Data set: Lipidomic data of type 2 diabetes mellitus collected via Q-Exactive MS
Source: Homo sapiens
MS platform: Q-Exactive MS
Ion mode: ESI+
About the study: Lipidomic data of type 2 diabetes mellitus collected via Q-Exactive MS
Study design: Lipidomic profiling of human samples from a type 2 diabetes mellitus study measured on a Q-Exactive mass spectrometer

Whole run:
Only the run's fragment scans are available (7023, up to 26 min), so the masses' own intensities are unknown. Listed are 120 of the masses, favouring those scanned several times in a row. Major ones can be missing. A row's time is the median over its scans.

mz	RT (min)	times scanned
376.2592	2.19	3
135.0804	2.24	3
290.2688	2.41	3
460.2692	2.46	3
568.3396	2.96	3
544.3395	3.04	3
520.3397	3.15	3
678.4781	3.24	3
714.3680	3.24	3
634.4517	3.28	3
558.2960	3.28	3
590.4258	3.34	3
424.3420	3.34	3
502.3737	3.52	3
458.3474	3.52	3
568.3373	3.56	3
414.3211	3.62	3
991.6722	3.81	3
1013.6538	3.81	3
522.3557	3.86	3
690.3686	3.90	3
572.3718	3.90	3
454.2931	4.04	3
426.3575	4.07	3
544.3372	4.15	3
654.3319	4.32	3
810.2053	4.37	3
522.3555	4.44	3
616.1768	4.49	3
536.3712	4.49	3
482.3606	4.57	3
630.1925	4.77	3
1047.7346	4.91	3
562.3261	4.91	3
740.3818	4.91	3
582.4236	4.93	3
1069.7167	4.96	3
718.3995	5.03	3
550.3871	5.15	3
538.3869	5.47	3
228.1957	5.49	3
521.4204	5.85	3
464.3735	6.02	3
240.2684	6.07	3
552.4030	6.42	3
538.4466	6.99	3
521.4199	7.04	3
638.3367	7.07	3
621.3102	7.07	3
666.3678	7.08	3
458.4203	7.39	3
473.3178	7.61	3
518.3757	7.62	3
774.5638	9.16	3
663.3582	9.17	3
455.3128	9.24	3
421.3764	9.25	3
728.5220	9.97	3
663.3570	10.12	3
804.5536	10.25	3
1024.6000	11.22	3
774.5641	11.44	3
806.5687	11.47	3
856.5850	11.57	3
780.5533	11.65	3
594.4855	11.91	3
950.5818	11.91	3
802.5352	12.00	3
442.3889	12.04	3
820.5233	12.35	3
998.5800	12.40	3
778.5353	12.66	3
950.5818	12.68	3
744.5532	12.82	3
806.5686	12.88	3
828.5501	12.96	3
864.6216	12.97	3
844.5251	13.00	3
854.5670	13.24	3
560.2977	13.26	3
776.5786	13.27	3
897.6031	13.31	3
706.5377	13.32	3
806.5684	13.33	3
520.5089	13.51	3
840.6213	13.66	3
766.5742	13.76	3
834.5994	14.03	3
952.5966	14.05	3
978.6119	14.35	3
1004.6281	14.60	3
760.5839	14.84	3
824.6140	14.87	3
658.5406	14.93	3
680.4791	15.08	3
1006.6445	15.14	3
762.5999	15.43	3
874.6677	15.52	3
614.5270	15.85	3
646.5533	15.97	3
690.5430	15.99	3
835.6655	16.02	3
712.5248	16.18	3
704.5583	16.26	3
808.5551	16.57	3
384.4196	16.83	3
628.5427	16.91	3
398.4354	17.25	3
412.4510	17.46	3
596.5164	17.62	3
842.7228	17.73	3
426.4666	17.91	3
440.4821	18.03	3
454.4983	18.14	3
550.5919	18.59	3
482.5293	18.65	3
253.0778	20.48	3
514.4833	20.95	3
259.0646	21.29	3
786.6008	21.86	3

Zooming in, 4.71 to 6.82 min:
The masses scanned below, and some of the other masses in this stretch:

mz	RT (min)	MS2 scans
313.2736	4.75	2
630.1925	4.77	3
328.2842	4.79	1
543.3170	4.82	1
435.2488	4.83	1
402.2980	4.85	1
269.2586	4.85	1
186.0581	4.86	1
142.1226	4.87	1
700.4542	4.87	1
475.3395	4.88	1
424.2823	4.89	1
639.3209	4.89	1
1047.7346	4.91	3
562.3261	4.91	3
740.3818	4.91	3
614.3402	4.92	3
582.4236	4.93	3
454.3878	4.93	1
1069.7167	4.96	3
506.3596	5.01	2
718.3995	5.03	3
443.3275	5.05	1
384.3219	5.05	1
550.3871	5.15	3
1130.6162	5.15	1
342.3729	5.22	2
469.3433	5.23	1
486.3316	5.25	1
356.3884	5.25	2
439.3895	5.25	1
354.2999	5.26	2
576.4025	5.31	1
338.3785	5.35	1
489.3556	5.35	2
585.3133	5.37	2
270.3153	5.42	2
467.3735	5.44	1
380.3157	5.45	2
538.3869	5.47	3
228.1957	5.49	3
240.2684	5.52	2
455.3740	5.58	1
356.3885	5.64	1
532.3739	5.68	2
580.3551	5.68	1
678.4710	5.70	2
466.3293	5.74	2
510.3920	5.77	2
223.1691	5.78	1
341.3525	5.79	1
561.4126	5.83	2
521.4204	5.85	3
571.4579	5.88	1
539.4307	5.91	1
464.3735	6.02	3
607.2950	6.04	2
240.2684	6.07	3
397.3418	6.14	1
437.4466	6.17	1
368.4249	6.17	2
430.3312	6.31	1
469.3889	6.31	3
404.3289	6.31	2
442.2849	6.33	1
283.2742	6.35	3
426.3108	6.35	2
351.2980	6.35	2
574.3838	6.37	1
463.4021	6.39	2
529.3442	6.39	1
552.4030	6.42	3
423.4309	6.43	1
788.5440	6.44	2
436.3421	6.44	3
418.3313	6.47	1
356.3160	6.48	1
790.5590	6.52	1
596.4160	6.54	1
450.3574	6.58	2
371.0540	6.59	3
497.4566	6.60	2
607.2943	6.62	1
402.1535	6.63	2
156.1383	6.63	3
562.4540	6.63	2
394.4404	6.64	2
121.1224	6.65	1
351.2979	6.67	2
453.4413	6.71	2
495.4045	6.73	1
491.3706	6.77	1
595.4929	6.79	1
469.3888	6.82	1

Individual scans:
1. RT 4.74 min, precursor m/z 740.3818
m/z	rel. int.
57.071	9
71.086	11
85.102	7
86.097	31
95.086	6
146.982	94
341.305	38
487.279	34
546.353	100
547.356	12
By mass alone: 95.086 C7H11+, 86.097 C5H12N+, 85.102 C6H13+, 71.086 C5H11+.

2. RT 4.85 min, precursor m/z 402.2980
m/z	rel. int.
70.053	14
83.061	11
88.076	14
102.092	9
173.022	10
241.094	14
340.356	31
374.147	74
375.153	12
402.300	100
Ion formula C23H41NNaO3+; adduct and structure open. Another ion of the same compound would help confirm this.

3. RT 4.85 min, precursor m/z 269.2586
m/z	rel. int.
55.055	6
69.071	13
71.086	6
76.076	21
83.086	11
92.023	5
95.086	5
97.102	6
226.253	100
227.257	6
Best ion formula, uncertain: C16H33N2O+. (p = 0.66).
Fragment ions: 226.253 = C15H32N+ loss of HNCO | 97.102 = C7H13+ | 95.086 = C7H11+ | 83.086 = C6H11+ | 76.076 = C3H10NO+ | 71.086 = C5H11+ | 69.071 = C5H9+ | 55.055 = C4H7+

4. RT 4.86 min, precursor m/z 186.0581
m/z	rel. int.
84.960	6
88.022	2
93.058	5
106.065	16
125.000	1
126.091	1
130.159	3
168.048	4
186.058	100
Best ion formula, uncertain: C8H12NO2S+. (p = 0.62).
Fragment ions: 186.058 = C8H12NO2S+ precursor | 168.048 = C8H10NOS+ loss of H2O | 126.091 = C7H12NO+ loss of COS | 106.065 = C7H8N+ loss of CH4O2S | 93.058 = C6H7N+• | 88.022 = C3H6NS+ loss of C5H6O2

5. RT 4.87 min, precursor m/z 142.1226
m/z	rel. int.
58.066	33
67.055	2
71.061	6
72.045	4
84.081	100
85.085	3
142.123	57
Ion C8H16NO+, likely [M+H]+ of C8H15NO; structure open. (p = 0.72).
Fragment ions: 142.123 = C8H16NO+ precursor | 84.081 = C5H10N+ loss of C3H6O | 72.045 = C3H6NO+ loss of C5H10 | 58.066 = C3H8N+ loss of C5H8O

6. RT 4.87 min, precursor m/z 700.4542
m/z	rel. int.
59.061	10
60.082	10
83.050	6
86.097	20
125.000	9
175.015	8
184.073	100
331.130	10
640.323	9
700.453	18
By mass alone: 86.097 C5H12N+, 83.050 C5H7O+.

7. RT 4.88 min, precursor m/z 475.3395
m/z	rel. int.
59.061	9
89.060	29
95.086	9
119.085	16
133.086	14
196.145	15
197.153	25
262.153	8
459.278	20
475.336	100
By mass alone: 133.086 C6H13O3+, 119.085 C9H11+, 95.086 C7H11+, 89.060 C4H9O2+, 59.061 C2H7N2+. Often a marker: 133.086 (polyethylene glycol unit), 89.060 (polyethylene glycol unit); isomers are possible.

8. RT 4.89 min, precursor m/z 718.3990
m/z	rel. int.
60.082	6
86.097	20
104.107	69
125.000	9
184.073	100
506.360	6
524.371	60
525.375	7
By mass alone: 104.107 C5H14NO+, 86.097 C5H12N+. Often a marker: 104.107 (choline); isomers are possible.

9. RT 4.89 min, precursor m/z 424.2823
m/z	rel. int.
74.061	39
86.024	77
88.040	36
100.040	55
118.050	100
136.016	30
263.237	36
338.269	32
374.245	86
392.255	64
By mass alone: 118.050 C4H8NO3+, 100.040 C4H6NO2+, 88.040 C3H6NO2+, 86.024 C3H4NO2+, 74.061 C3H8NO+.

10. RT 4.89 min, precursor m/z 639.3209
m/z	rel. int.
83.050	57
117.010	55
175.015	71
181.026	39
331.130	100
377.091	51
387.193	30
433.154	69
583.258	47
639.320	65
By mass alone: 83.050 C5H7O+.

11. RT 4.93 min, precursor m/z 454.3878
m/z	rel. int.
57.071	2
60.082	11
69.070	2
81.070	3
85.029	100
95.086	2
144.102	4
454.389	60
Ion formula C27H52NO4+; adduct and structure open. (p = 1.00). Likely class: Fatty Acyls.
Fragment ions: 454.389 = C27H52NO4+ precursor | 85.029 = C4H5O2+ | 60.082 = C3H10N+

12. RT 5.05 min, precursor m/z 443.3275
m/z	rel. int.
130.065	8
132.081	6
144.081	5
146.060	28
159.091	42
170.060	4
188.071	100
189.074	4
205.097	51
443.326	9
C16:0 N-Acyl Tryptophan, C27H42N2O3, [M+H]+, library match (level 2). SMILES CCCCCCCCCCCCCCCC(=O)NC(Cc1c[nH]c2ccccc12)C(=O)O Branching and double-bond position are not determined by this spectrum. Class: Organic acids and derivatives > Carboxylic acids and derivatives.
Fragment ions: 443.326 = C27H43N2O3+ precursor | 205.097 = C11H13N2O2+ | 188.071 = C11H10NO2+ | 170.060 = C11H8NO+ | 159.091 = C10H11N2+ | 146.060 = C9H8NO+ | 144.081 = C10H10N+ | 132.081 = C9H10N+ | 130.065 = C9H8N+

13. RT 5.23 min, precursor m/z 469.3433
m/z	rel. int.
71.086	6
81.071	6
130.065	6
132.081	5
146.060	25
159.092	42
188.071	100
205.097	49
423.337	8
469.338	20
Ion C29H45N2O3+, likely [M+H]+ of C29H44N2O3; structure open. (p = 0.97). Likely class: Carboxylic acids and derivatives.
Fragment ions: 423.337 = C28H43N2O+ loss of CH2O2 | 205.097 = C11H13N2O2+ | 188.071 = C11H10NO2+ | 159.092 = C10H11N2+ | 146.060 = C9H8NO+ | 132.081 = C9H10N+ | 130.065 = C9H8N+ | 81.071 = C6H9+ | 71.086 = C5H11+

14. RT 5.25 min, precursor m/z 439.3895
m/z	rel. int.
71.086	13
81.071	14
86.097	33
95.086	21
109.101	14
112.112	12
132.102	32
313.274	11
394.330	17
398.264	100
Best ion formula, uncertain: C26H51N2O3+. (p = 0.80). Likely class: Carboxylic acids and derivatives.
Fragment ions: 313.274 = C19H37O3+ | 132.102 = C6H14NO2+ | 112.112 = C7H14N+ | 109.101 = C8H13+ | 95.086 = C7H11+ | 86.097 = C5H12N+ | 81.071 = C6H9+ | 71.086 = C5H11+

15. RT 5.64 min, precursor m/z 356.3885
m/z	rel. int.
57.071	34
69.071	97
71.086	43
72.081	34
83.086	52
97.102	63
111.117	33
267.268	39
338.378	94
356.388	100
Ion C23H50NO+, likely [M+H]+ of C23H49NO; structure open. (p = 0.93).
Fragment ions: 356.388 = C23H50NO+ precursor | 111.117 = C8H15+ | 97.102 = C7H13+ | 83.086 = C6H11+ | 72.081 = C4H10N+ | 71.086 = C5H11+ | 69.071 = C5H9+ | 57.071 = C4H9+

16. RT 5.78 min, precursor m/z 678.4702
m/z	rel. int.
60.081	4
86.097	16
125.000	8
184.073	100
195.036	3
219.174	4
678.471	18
Ion formula C35H69NO9P+; adduct and structure open. (p = 0.98). Likely class: Glycerophospholipids.
Fragment ions: 678.471 = C35H69NO9P+ precursor | 219.174 = C15H23O+ | 184.073 = C5H15NO4P+ | 125.000 = C2H6O4P+ | 86.097 = C5H12N+

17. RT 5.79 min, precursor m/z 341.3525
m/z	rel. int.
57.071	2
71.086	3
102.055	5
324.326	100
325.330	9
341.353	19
Ion formula C21H45N2O+; adduct and structure open.

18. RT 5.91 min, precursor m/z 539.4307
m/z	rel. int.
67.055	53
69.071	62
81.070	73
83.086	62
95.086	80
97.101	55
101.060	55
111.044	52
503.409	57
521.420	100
Best formula C32H58O6 as [M+H]+; not identified further.
Fragment ions: 521.420 = C32H57O5+ loss of H2O | 111.044 = C6H7O2+ | 101.060 = C5H9O2+ | 97.101 = C7H13+ | 95.086 = C7H11+ | 83.086 = C6H11+ | 81.070 = C6H9+ | 69.071 = C5H9+ | 67.055 = C5H7+

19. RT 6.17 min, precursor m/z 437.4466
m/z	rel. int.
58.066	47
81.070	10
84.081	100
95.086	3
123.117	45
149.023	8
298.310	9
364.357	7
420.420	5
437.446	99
Ion C28H57N2O+, likely [M+H]+ of C28H56N2O; structure open. (p = 0.98).
Fragment ions: 437.446 = C28H57N2O+ precursor | 123.117 = C9H15+ | 84.081 = C5H10N+ | 81.070 = C6H9+ | 58.066 = C3H8N+
Ranked candidates for C28H56N2O [M+H]+: CCCCCCCCCCCCCCCCCCC(=O)NC1CC(C)(C)NC(C)(C)C1 (in silico): 19% | other: 81%

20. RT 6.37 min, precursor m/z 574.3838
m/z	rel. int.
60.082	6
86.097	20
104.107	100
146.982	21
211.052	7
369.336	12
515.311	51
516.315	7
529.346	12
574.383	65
Ion C28H58NNaO7P+, likely [M+Na]+ of C28H58NO7P; structure open. (p = 0.98). Likely class: Glycerophospholipids.
Fragment ions: 574.383 = C28H58NNaO7P+ precursor | 515.311 = C25H49NaO7P+ loss of C3H9N | 369.336 = C23H45O3+ | 146.982 = C2H5NaO4P+ | 104.107 = C5H14NO+ | 86.097 = C5H12N+ | 60.082 = C3H10N+

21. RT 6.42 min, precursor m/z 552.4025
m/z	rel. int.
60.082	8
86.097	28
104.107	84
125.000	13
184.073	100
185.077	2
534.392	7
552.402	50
Elutes with scan 20, and the two masses fit one molecule, C28H58NO7P, as [M+Na]+ there and [M+H]+ here. Level 3: LPC 20:0 | C28H58NO7P | [M+H]+.
Fragment ions: 552.402 = C28H59NO7P+ precursor | 534.392 = C28H57NO6P+ loss of H2O | 184.073 = C5H15NO4P+ | 125.000 = C2H6O4P+ | 104.107 = C5H14NO+ | 86.097 = C5H12N+ | 60.082 = C3H10N+

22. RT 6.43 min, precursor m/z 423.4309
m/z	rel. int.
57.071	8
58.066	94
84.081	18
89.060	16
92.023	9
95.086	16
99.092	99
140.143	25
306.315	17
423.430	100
Ion C27H55N2O+, likely [M+H]+ of C27H54N2O; structure open. (p = 0.93).
Fragment ions: 423.430 = C27H55N2O+ precursor | 306.315 = C21H40N+ | 140.143 = C9H18N+ | 99.092 = C5H11N2+ | 95.086 = C7H11+ | 84.081 = C5H10N+ | 58.066 = C3H8N+ | 57.071 = C4H9+
Ranked candidates for C27H54N2O [M+H]+: N-(2,2,6,6-tetramethylpiperidin-4-yl)octadecanamide, CCCCCCCCCCCCCCCCCC(=O)NC1CC(C)(C)NC(C)(C)C1: 39% | other: 61%

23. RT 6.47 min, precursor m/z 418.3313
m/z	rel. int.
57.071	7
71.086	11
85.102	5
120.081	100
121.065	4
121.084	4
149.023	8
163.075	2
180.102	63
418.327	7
Ion C26H44NO3+, likely [M+H]+ of C26H43NO3; structure open. (p = 0.99). Likely class: Carboxylic acids and derivatives.
Fragment ions: 180.102 = C10H14NO2+ | 149.023 = C8H5O3+ | 121.065 = C8H9O+ | 120.081 = C8H10N+ | 85.102 = C6H13+ | 71.086 = C5H11+ | 57.071 = C4H9+
Ranked candidates for C26H43NO3 [M+H]+: methyl (2S)-2-(hexadecanoylamino)-3-phenylpropanoate, CCCCCCCCCCCCCCCC(=O)NC(Cc1ccccc1)C(=O)OC (in silico): 24% | other: 76%

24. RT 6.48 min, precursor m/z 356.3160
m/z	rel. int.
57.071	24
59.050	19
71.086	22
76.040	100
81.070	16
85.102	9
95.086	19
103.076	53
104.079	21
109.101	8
Ion C21H42NO3+, likely [M+H]+ of C21H41NO3; structure open. (p = 0.98). Likely class: Carboxylic acids and derivatives.
Fragment ions: 109.101 = C8H13+ | 103.076 = C5H11O2+ | 95.086 = C7H11+ | 85.102 = C6H13+ | 81.070 = C6H9+ | 76.040 = C2H6NO2+ | 71.086 = C5H11+ | 59.050 = C3H7O+ | 57.071 = C4H9+

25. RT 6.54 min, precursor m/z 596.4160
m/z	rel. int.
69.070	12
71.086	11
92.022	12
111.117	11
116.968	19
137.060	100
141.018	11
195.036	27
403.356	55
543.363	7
Ion C33H58NO8+, likely [M+NH4]+ of C33H54O8; structure open. (p = 0.93).
Fragment ions: 141.018 = C6H5O4+ | 137.060 = C8H9O2+ | 111.117 = C8H15+ | 71.086 = C5H11+ | 69.070 = C5H9+

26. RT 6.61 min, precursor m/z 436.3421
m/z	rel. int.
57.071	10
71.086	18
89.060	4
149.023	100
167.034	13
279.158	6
Ion C26H46NO4+, likely [M+NH4]+ of C26H42O4; structure open. (p = 0.92). Likely class: Benzene and substituted derivatives.
Fragment ions: 167.034 = C8H7O4+ | 149.023 = C8H5O3+ | 71.086 = C5H11+ | 57.071 = C4H9+
Ranked candidates for C26H42O4 [M+NH4]+: Dinonyl phthalate, CCCCCCCCCOC(=O)c1ccccc1C(=O)OCCCCCCCCC: 11% | Octyl decyl phthalate, CCCCCCCCCCOC(=O)c1ccccc1C(=O)OCCCCCCCC: 5% | 1-O-heptyl 2-O-undecyl benzene-1,2-dicarboxylate, CCCCCCCCCCCOC(=O)c1ccccc1C(=O)OCCCCCCC: 4% | bis(2-ethylheptyl) benzene-1,2-dicarboxylate, CCCCCC(CC)COC(=O)c1ccccc1C(=O)OCC(CC)CCCCC: 3% | other: 77%

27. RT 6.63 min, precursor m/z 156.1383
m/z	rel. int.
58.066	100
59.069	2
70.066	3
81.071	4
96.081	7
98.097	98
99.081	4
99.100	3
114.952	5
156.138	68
Tentatively Triacetonamine, CC1(C)CC(=O)CC(C)(C)N1 (C9H17NO, [M+H]+). (p = 0.66).
Fragment ions: 156.138 = C9H18NO+ precursor | 99.081 = C6H11O+ loss of C3H7N | 98.097 = C6H12N+ loss of C3H6O | 96.081 = C6H10N+ loss of C3H8O | 81.071 = C6H9+ loss of C3H9NO | 58.066 = C3H8N+ loss of C6H10O
Ranked candidates for C9H17NO [M+H]+: Triacetonamine, CC1(C)CC(=O)CC(C)(C)N1: 66% | other: 34%

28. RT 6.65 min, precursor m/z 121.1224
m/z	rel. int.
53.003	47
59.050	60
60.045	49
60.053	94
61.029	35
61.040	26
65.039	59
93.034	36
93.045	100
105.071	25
Unknown.

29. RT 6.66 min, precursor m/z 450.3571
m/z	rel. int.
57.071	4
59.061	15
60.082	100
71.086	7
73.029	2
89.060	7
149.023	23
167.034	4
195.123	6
Best ion formula, uncertain: C27H48NO4+. Another ion of the same compound would help confirm this. (p = 0.79).
Fragment ions: 167.034 = C8H7O4+ | 149.023 = C8H5O3+ | 71.086 = C5H11+ | 57.071 = C4H9+

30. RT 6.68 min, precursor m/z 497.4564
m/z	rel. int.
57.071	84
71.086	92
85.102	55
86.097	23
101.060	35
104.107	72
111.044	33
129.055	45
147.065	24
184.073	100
By mass alone: 129.055 C6H9O3+, 111.044 C6H7O2+, 104.107 C5H14NO+, 101.060 C5H9O2+, 86.097 C5H12N+, 85.102 C6H13+, 71.086 C5H11+. Often a marker: 104.107 (choline); isomers are possible.

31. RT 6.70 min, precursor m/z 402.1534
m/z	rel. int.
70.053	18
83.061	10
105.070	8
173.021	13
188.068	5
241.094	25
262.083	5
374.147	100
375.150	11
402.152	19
By mass alone: 105.070 C8H9+, 83.061 C4H7N2+.

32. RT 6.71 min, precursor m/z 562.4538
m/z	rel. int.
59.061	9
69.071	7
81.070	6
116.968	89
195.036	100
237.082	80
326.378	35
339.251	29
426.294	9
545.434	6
By mass alone: 81.070 C6H9+, 69.071 C5H9+, 59.061 C2H7N2+.

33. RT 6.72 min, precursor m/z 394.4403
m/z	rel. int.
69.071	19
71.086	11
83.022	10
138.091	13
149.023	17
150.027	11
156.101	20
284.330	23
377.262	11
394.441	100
By mass alone: 138.091 C8H12NO+, 71.086 C5H11+, 69.071 C5H9+.

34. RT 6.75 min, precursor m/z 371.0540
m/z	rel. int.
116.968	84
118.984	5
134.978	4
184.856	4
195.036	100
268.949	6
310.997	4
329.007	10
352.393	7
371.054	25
Likely metal adduct ion. (p = 0.78)

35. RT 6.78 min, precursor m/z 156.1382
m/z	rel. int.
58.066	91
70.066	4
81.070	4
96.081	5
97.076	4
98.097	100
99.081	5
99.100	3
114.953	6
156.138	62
Tentatively Triacetonamine, CC1(C)CC(=O)CC(C)(C)N1 (C9H17NO, [M+H]+). (p = 0.66).
Fragment ions: 156.138 = C9H18NO+ precursor | 99.081 = C6H11O+ loss of C3H7N | 98.097 = C6H12N+ loss of C3H6O | 96.081 = C6H10N+ loss of C3H8O | 81.070 = C6H9+ loss of C3H9NO | 58.066 = C3H8N+ loss of C6H10O
Ranked candidates for C9H17NO [M+H]+: Triacetonamine, CC1(C)CC(=O)CC(C)(C)N1: 66% | other: 34%

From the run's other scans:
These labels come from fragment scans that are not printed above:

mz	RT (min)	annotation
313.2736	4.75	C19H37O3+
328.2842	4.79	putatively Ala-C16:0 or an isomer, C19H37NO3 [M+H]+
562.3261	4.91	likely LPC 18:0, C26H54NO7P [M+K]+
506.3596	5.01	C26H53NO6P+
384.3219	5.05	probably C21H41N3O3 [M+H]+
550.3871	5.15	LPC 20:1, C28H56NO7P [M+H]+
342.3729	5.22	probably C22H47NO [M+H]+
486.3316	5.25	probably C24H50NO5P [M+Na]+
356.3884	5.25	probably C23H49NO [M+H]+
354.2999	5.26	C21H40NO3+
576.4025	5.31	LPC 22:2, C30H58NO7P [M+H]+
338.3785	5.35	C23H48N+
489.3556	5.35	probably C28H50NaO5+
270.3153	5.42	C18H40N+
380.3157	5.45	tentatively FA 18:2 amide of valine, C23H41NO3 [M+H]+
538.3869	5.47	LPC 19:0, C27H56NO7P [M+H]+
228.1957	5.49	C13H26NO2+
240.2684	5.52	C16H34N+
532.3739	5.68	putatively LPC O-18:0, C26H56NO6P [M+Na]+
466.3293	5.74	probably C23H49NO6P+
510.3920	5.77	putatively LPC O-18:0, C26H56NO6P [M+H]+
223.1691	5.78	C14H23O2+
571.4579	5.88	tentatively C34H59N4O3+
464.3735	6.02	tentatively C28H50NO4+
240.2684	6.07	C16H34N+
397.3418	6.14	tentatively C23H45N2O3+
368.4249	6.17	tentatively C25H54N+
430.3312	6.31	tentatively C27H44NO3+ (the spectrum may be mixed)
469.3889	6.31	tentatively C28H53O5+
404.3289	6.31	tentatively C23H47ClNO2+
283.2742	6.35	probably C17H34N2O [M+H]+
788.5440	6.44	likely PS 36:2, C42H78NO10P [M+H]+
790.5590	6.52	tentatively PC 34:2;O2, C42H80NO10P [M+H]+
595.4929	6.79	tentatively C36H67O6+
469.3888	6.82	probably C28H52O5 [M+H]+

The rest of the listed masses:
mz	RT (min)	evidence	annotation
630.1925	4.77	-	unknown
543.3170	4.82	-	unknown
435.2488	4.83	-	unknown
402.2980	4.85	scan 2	probably C23H41NNaO3+
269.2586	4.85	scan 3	tentatively C16H33N2O+
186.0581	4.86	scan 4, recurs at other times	tentatively C8H12NO2S+ (perhaps background, or a peak's tail)
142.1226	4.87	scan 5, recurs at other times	probably C8H15NO [M+H]+ (perhaps background, or a peak's tail)
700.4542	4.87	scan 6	unknown
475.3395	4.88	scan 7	unknown
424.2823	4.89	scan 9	unknown
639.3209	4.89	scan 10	unknown
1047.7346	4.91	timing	probably [2M+H]+ of the molecule that gives 562.3261 (likely LPC 18:0)
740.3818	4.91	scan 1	unknown
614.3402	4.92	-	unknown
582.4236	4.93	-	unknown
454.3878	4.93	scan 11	C27H52NO4+
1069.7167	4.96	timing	probably [2M+Na]+ of the molecule that gives 562.3261 (likely LPC 18:0)
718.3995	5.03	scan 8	unknown
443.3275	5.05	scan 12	putatively C16:0 N-Acyl Tryptophan or an isomer, C27H42N2O3 [M+H]+
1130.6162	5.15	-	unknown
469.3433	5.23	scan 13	probably C29H44N2O3 [M+H]+
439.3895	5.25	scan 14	tentatively C26H51N2O3+
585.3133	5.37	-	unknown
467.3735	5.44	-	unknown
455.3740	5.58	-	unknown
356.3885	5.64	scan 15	probably C23H49NO [M+H]+
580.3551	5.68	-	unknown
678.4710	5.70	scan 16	C35H69NO9P+
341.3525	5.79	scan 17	probably C21H45N2O+
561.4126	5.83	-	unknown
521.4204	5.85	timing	probably [M+H-H2O]+ of the molecule that gives 539.4307 (C32H58O6)
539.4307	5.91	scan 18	probably C32H58O6 [M+H]+
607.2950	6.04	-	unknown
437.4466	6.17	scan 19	probably C28H56N2O [M+H]+
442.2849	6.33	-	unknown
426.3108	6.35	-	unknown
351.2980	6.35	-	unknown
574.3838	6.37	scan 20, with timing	probably [M+Na]+ of the molecule that gives 552.4030 (LPC 20:0)
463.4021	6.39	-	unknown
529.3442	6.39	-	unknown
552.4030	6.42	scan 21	LPC 20:0, C28H58NO7P [M+H]+
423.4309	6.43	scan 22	probably C27H54N2O [M+H]+
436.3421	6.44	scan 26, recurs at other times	probably C26H42O4 [M+NH4]+ (perhaps background, or a peak's tail)
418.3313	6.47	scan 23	probably C26H43NO3 [M+H]+
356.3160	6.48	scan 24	probably C21H41NO3 [M+H]+
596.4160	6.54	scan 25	probably C33H54O8 [M+NH4]+
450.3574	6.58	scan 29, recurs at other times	tentatively C27H48NO4+ (perhaps background, or a peak's tail)
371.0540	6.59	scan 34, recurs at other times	probably a metal adduct ion (perhaps background, or a peak's tail)
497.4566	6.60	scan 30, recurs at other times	unknown (perhaps background, or a peak's tail)
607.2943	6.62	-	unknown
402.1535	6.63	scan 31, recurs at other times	unknown (perhaps background, or a peak's tail)
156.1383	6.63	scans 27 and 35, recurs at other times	tentatively Triacetonamine, C9H17NO [M+H]+, usually a lab contaminant (perhaps background, or a peak's tail)
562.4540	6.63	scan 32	unknown
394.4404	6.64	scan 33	unknown
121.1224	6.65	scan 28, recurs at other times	unknown (perhaps background, or a peak's tail)
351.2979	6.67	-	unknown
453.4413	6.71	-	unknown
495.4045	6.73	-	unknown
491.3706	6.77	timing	probably [M+Na]+ of the molecule that gives 469.3888 (C28H52O5)

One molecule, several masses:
- At 4.91 min, 3 masses probably come from one molecule, likely LPC 18:0 (C26H54NO7P): 562.3261 [M+K]+, 1047.7346 [2M+H]+ and 1069.7167 [2M+Na]+.
- At 5.91 min, 2 masses probably come from one molecule, C32H58O6: 539.4307 [M+H]+ and 521.4204 [M+H-H2O]+.
- At 6.42 min, 2 masses probably come from one molecule, LPC 20:0 (C28H58NO7P): 552.4030 [M+H]+ and 574.3838 [M+Na]+.
- At 6.82 min, 2 masses probably come from one molecule, C28H52O5: 469.3888 [M+H]+ and 491.3706 [M+Na]+.